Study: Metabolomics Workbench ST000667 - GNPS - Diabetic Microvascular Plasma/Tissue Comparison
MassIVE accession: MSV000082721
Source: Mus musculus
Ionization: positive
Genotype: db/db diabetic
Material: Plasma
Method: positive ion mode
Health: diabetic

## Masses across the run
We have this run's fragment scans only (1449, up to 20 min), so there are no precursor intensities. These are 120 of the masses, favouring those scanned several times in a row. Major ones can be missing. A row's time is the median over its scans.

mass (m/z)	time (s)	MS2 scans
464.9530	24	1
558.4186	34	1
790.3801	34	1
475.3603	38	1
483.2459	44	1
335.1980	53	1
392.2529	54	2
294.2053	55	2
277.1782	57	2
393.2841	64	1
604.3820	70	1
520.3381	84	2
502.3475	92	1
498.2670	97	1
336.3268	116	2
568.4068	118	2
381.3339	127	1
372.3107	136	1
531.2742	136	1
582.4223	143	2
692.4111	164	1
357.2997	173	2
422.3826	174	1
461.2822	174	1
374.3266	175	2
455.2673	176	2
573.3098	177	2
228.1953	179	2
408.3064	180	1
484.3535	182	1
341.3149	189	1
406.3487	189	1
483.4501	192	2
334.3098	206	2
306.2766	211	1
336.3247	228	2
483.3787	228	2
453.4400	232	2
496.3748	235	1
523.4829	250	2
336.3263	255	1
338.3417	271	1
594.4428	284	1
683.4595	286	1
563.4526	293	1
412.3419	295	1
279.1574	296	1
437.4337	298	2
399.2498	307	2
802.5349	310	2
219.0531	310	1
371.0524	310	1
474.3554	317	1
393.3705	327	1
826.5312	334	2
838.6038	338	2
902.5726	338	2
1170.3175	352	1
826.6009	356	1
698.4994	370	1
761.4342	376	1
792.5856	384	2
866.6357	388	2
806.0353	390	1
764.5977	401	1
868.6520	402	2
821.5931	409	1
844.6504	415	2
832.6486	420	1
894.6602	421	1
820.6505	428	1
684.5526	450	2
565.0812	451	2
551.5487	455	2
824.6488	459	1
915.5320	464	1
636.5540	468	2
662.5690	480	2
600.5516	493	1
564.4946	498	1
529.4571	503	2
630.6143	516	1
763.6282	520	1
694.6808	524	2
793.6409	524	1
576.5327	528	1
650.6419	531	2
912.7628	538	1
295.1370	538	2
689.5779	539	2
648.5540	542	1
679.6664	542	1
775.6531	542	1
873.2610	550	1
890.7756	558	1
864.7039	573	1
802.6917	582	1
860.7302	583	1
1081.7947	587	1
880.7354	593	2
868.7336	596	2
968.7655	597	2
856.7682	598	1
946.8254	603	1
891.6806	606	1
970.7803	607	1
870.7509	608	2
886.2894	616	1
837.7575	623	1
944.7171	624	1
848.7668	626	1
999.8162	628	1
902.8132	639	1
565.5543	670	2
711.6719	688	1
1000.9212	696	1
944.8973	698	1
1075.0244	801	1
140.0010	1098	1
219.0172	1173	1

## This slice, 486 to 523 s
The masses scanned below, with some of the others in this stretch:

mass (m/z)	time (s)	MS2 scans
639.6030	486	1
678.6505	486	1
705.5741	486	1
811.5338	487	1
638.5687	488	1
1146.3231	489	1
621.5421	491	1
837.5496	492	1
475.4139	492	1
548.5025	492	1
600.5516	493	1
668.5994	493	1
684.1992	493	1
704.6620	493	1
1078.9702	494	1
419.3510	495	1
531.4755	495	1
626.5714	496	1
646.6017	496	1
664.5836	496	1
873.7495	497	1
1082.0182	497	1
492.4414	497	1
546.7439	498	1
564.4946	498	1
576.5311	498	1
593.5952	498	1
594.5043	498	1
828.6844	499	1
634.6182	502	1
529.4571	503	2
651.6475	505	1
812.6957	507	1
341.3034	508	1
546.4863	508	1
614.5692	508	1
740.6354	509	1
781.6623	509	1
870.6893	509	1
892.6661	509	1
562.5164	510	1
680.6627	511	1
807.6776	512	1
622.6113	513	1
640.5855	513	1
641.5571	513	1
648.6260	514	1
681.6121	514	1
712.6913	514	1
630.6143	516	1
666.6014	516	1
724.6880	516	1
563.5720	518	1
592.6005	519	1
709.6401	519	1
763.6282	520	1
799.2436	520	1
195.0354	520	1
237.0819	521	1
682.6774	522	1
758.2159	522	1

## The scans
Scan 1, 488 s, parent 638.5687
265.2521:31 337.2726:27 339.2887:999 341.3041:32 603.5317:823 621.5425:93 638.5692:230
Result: Assigned product ions: 621.5425 C39H73O5+, 603.5317 C39H71O4+, 339.2887 C21H39O3+. Level 3: DG 18:1_18:1 | C39H72O5 | [M+NH4]+.

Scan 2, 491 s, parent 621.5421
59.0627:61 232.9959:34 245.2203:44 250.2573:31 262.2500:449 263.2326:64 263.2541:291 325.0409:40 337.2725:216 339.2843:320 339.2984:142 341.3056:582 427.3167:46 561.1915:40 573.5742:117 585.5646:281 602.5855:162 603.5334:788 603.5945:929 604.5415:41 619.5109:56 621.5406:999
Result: Elutes with scan 1, and the two masses fit one molecule, C39H72O5, as [M+NH4]+ there and [M+H]+ here. The ion is then C39H73O5+.

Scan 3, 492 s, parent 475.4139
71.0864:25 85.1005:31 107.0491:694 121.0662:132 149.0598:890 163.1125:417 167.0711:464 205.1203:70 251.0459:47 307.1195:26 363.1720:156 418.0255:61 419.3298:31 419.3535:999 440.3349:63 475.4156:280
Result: Neutral losses: C4H8 to 419.3535. Assigned product ions: 419.3535 C27H47O3+, 167.0711 C9H11O3+, 163.1125 C11H15O+, 149.0598 C9H9O2+, 107.0491 C7H7O+. [M+H]+ of C31H54O3; a weak lead is octadecyl 3-(3-tert-butyl-4-hydroxyphenyl)propanoate, CCCCCCCCCCCCCCCCCCOC(=O)CCc1ccc(O)c(C(C)(C)C)c1 or something close to it. (p = 0.58) Likely class: Fatty Acyls.

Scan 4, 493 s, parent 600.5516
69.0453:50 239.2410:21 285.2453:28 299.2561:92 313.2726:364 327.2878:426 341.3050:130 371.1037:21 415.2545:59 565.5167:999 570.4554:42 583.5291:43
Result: Assigned ions: 565.5167 C36H69O4+, 327.2878 C20H39O3+. [M+NH4]+ of DG 16:0_17:0, C36H70O5 (rule-based lipid annotation). The spectrum gives chain length, not branching or attachment site.

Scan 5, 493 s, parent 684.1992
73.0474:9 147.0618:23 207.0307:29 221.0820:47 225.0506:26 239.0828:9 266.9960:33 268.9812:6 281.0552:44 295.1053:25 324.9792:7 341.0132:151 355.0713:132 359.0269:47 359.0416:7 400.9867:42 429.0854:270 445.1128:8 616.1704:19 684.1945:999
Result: Likely siloxane background ion. (p = 0.95)

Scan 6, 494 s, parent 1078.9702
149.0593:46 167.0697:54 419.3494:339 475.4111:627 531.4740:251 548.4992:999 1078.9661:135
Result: Best ion formula, uncertain: C70H128NO6+. This ion alone may not settle the call. Much of the strong signal is not assigned to this ion.

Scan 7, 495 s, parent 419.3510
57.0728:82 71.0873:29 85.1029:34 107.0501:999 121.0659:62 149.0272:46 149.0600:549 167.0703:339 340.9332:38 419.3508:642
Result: Assigned ions: 167.0703 C9H11O3+, 149.0600 C9H9O2+, 107.0501 C7H7O+. Ion formula C27H47O3+; adduct and structure open. Possibly formed in the source. (p = 1.00)

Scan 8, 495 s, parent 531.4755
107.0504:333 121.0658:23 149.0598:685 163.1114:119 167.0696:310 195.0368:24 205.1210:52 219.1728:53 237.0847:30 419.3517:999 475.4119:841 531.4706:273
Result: Fragments: 475.4119 C31H55O3+, 419.3517 C27H47O3+, 167.0696 C9H11O3+, 149.0598 C9H9O2+. [M+H]+ of C35H62O3; probably Irganox 1076, CCCCCCCCCCCCCCCCCCOC(=O)CCc1cc(C(C)(C)C)c(O)c(C(C)(C)C)c1 or a near isomer. (p = 0.77)

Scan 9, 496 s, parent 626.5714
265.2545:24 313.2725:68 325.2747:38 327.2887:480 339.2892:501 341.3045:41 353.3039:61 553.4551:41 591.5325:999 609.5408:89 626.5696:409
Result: The fragments point to diacylglycerol: DG 17:0_18:1, C38H72O5, [M+NH4]+. Double-bond positions are not determined.

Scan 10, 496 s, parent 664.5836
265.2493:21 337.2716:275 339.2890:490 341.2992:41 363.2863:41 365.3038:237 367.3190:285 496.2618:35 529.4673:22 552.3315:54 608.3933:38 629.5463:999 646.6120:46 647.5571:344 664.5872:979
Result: Fragments: 647.5571 C41H75O5+, 629.5463 C41H73O4+, 367.3190 C23H43O3+, 339.2890 C21H39O3+. DG 38:3, C41H74O5, [M+NH4]+; diacylglycerol by its class-specific fragments.

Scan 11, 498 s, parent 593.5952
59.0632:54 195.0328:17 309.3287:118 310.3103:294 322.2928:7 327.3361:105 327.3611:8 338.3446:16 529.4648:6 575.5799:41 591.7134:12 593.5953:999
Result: [M+H]+ of C38H76N2O2; a weak lead is CCCCCCCCCCCCCCCCCC(=O)NCCNC(=O)CCCCCCCCCCCCCCCCC or something close to it. A better scan would help confirm this. (p = 0.57)

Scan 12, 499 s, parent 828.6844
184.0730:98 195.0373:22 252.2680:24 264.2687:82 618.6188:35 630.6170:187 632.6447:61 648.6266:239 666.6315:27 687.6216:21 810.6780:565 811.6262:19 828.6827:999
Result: Peaks explained: 810.6780 C48H92NO8+, 648.6266 C42H82NO3+, 630.6170 C42H80NO2+, 618.6188 C41H80NO2+, 264.2687 C18H34N+, 252.2680 C17H34N+. Ion C48H94NO9+; neutral C48H93NO9, RDBE 3; structure open.

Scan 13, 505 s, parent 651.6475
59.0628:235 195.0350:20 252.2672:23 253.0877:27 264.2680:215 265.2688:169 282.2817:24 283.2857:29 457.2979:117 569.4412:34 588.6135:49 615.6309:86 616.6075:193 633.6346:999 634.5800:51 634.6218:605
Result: Neutral losses: NH3 to 634.6218. Best ion formula, uncertain: C42H84NO3+. The selected precursor is its M+1 isotope peak.

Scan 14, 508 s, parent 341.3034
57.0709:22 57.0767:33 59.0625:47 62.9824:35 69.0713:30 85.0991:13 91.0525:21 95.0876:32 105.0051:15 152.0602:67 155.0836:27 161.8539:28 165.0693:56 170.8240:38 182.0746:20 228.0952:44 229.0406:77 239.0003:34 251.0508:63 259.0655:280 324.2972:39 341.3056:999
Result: Best ion formula, uncertain: C21H41O3+. A better scan would help confirm this.

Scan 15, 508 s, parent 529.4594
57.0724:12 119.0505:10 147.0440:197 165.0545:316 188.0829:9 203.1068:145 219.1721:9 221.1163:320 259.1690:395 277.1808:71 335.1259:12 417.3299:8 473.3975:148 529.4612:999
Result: Neutral losses: C4H8 to 473.3975. Assigned ions: 259.1690 C17H23O2+, 221.1163 C13H17O3+. [M+H]+ of C35H60O3; a weak lead is CCCCCCCCCCCCCCCCCCOC(=O)C=Cc1cc(C(C)(C)C)c(O)c(C(C)(C)C)c1 or something close to it. (p = 0.69)

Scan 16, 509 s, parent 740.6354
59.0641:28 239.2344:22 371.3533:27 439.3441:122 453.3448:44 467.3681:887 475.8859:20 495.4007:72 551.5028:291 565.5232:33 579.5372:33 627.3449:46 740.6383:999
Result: Best ion formula, uncertain: C44H86NO7+. A better scan would help confirm this.

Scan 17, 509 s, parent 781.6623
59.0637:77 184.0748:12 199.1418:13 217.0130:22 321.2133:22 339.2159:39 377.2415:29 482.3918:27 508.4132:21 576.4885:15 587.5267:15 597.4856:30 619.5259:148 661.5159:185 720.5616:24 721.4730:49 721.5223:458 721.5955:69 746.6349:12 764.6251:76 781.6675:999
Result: Best ion formula, uncertain: C46H89N2O7+. This ion alone may not settle the call.

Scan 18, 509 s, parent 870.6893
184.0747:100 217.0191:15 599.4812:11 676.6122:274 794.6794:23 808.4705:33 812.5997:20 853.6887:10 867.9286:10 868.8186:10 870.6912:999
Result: Likely formula C50H96NO8P ([M+H]+, ion C50H97NO8P+). A better scan would help confirm this. (p = 0.82)

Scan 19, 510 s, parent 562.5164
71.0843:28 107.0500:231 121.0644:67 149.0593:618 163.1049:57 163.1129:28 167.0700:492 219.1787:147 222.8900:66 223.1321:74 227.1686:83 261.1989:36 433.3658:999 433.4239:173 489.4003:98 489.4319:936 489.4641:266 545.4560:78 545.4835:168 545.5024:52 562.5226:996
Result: Assigned ions: 489.4319 C32H57O3+, 433.3658 C28H49O3+, 167.0700 C9H11O3+, 149.0593 C9H9O2+. Likely formula C36H64O3 ([M+NH4]+, ion C36H68NO3+). (p = 0.75).
Chance of each structure for C36H64O3 [M+NH4]+: nonadecyl 3-(3,5-ditert-butyl-4-hydroxyphenyl)propanoate, CCCCCCCCCCCCCCCCCCCOC(=O)CCc1cc(C(C)(C)C)c(O)c(C(C)(C)C)c1 (in silico) 15%; other 85%

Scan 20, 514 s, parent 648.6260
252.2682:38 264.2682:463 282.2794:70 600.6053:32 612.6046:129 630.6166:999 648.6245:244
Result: Fragments: 630.6166 C42H80NO2+, 264.2682 C18H34N+. Lipid: Cer 18:1;O2/24:1 (C42H81NO3, [M+H]+).

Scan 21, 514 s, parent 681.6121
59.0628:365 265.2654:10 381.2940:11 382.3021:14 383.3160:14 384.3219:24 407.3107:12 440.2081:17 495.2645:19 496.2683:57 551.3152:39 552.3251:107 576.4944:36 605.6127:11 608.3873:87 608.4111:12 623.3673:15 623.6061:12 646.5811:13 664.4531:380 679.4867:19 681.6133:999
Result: Best ion formula, uncertain: C41H81N2O5+. A better scan would help confirm this.

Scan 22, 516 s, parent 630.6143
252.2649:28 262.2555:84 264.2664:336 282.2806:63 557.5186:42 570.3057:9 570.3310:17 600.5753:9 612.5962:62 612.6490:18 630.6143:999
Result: Elutes with scan 20, and the two masses fit one molecule, C42H81NO3, as [M+H]+ there and [M+H-H2O]+ here. The ion is then C42H80NO2+.

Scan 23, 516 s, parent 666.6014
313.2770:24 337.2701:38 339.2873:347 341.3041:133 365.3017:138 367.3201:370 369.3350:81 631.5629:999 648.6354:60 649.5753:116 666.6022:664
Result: Assigned ions: 631.5629 C41H75O4+, 367.3201 C23H43O3+, 341.3041 C21H41O3+, 339.2873 C21H39O3+. Fragments are those of a diacylglycerol. Mass fits DG 38:2, C41H76O5, as [M+NH4]+.

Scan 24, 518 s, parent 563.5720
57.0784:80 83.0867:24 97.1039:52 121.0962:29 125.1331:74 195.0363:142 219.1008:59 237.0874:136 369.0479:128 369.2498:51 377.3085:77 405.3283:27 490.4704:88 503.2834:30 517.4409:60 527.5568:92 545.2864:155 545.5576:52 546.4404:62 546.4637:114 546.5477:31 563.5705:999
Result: Neutral losses: NH3 to 546.5477. By mass alone: 125.1331 C9H17+, 121.0962 C4H13N2O2+.

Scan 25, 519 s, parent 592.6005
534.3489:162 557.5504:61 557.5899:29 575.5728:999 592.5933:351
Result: Tentative formulas, best first: C39H78NO2+ 0.90.

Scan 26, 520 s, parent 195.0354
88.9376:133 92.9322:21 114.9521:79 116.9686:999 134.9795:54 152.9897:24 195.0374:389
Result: Likely inorganic or metal-containing ion. (p = 0.80)

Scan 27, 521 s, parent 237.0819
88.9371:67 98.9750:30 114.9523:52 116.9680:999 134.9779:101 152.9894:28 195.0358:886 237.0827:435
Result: Likely inorganic or metal-containing ion. (p = 0.93)

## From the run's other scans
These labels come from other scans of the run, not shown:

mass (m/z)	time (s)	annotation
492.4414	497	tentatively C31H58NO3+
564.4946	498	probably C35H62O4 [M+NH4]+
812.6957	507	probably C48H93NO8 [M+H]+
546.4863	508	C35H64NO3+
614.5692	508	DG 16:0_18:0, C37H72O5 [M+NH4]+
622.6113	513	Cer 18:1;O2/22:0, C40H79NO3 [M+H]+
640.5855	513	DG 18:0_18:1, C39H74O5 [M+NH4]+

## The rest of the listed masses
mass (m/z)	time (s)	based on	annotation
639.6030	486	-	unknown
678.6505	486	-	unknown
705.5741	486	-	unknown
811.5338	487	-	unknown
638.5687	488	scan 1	DG 18:1_18:1, C39H72O5 [M+NH4]+
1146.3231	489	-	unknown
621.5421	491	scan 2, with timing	probably [M+H]+ of the molecule that gives 638.5687 (DG 18:1_18:1)
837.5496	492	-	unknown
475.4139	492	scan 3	tentatively octadecyl 3-(3-tert-butyl-4-hydroxyphenyl)propanoate or an isomer, C31H54O3 [M+H]+, usually a lab contaminant
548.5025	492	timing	probably [M+NH4]+ of the molecule that gives 531.4755 (likely Irganox 1076 or an isomer), usually a lab contaminant
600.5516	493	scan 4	DG 16:0_17:0, C36H70O5 [M+NH4]+
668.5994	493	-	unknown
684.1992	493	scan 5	probably a siloxane background ion
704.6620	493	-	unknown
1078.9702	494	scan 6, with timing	probably [2M+NH4]+ of the molecule that gives 531.4755 (likely Irganox 1076 or an isomer), usually a lab contaminant
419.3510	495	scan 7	C27H47O3+
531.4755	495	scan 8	likely Irganox 1076 or an isomer, C35H62O3 [M+H]+, usually a lab contaminant
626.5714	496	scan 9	DG 17:0_18:1, C38H72O5 [M+NH4]+
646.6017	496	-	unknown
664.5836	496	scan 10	DG 38:3, C41H74O5 [M+NH4]+
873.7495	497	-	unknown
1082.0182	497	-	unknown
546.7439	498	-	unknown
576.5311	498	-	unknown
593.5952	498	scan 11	tentatively CCCCCCCCCCCCCCCCCC(=O)NCCNC(=O)CCCCCCCCCCCCCCCCC or an isomer, C38H76N2O2 [M+H]+, usually a lab contaminant
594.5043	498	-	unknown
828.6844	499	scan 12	C48H94NO9+
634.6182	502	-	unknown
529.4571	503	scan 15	tentatively CCCCCCCCCCCCCCCCCCOC(=O)C=Cc1cc(C(C)(C)C)c(O)c(C(C)(C)C)c1 or an isomer, C35H60O3 [M+H]+, usually a lab contaminant
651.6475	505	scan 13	perhaps an isotope peak of C42H84NO3+
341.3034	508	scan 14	tentatively C21H41O3+
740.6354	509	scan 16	tentatively C44H86NO7+
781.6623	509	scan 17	tentatively C46H89N2O7+
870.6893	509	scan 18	probably C50H96NO8P [M+H]+
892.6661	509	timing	probably [M+Na]+ of the molecule that gives 870.6893 (C50H96NO8P)
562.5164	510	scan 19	probably C36H64O3 [M+NH4]+
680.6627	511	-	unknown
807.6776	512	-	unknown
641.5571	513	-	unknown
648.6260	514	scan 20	Cer 18:1;O2/24:1, C42H81NO3 [M+H]+
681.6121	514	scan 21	tentatively C41H81N2O5+
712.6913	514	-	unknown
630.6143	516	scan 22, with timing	probably [M+H-H2O]+ of the molecule that gives 648.6260 (Cer 18:1;O2/24:1)
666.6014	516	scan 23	DG 38:2, C41H76O5 [M+NH4]+
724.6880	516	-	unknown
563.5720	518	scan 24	unknown
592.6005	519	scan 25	unknown
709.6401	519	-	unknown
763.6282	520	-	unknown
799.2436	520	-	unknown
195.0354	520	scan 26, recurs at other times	probably an inorganic or metal-containing ion (perhaps background, or a peak's tail)
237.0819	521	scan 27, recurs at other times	probably an inorganic or metal-containing ion (perhaps background, or a peak's tail)
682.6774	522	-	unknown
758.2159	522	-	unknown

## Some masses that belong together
- At 488 s, 2 masses probably come from one molecule, DG 18:1_18:1 (C39H72O5): 638.5687 [M+NH4]+ and 621.5421 [M+H]+.
- At 495 s, 3 masses probably come from one molecule, likely Irganox 1076 or an isomer (C35H62O3), usually a lab contaminant: 531.4755 [M+H]+, 548.5025 [M+NH4]+ and 1078.9702 [2M+NH4]+.
- At 509 s, 2 masses probably come from one molecule, C50H96NO8P: 870.6893 [M+H]+ and 892.6661 [M+Na]+.
- At 514 s, 2 masses probably come from one molecule, Cer 18:1;O2/24:1 (C42H81NO3): 648.6260 [M+H]+ and 630.6143 [M+H-H2O]+.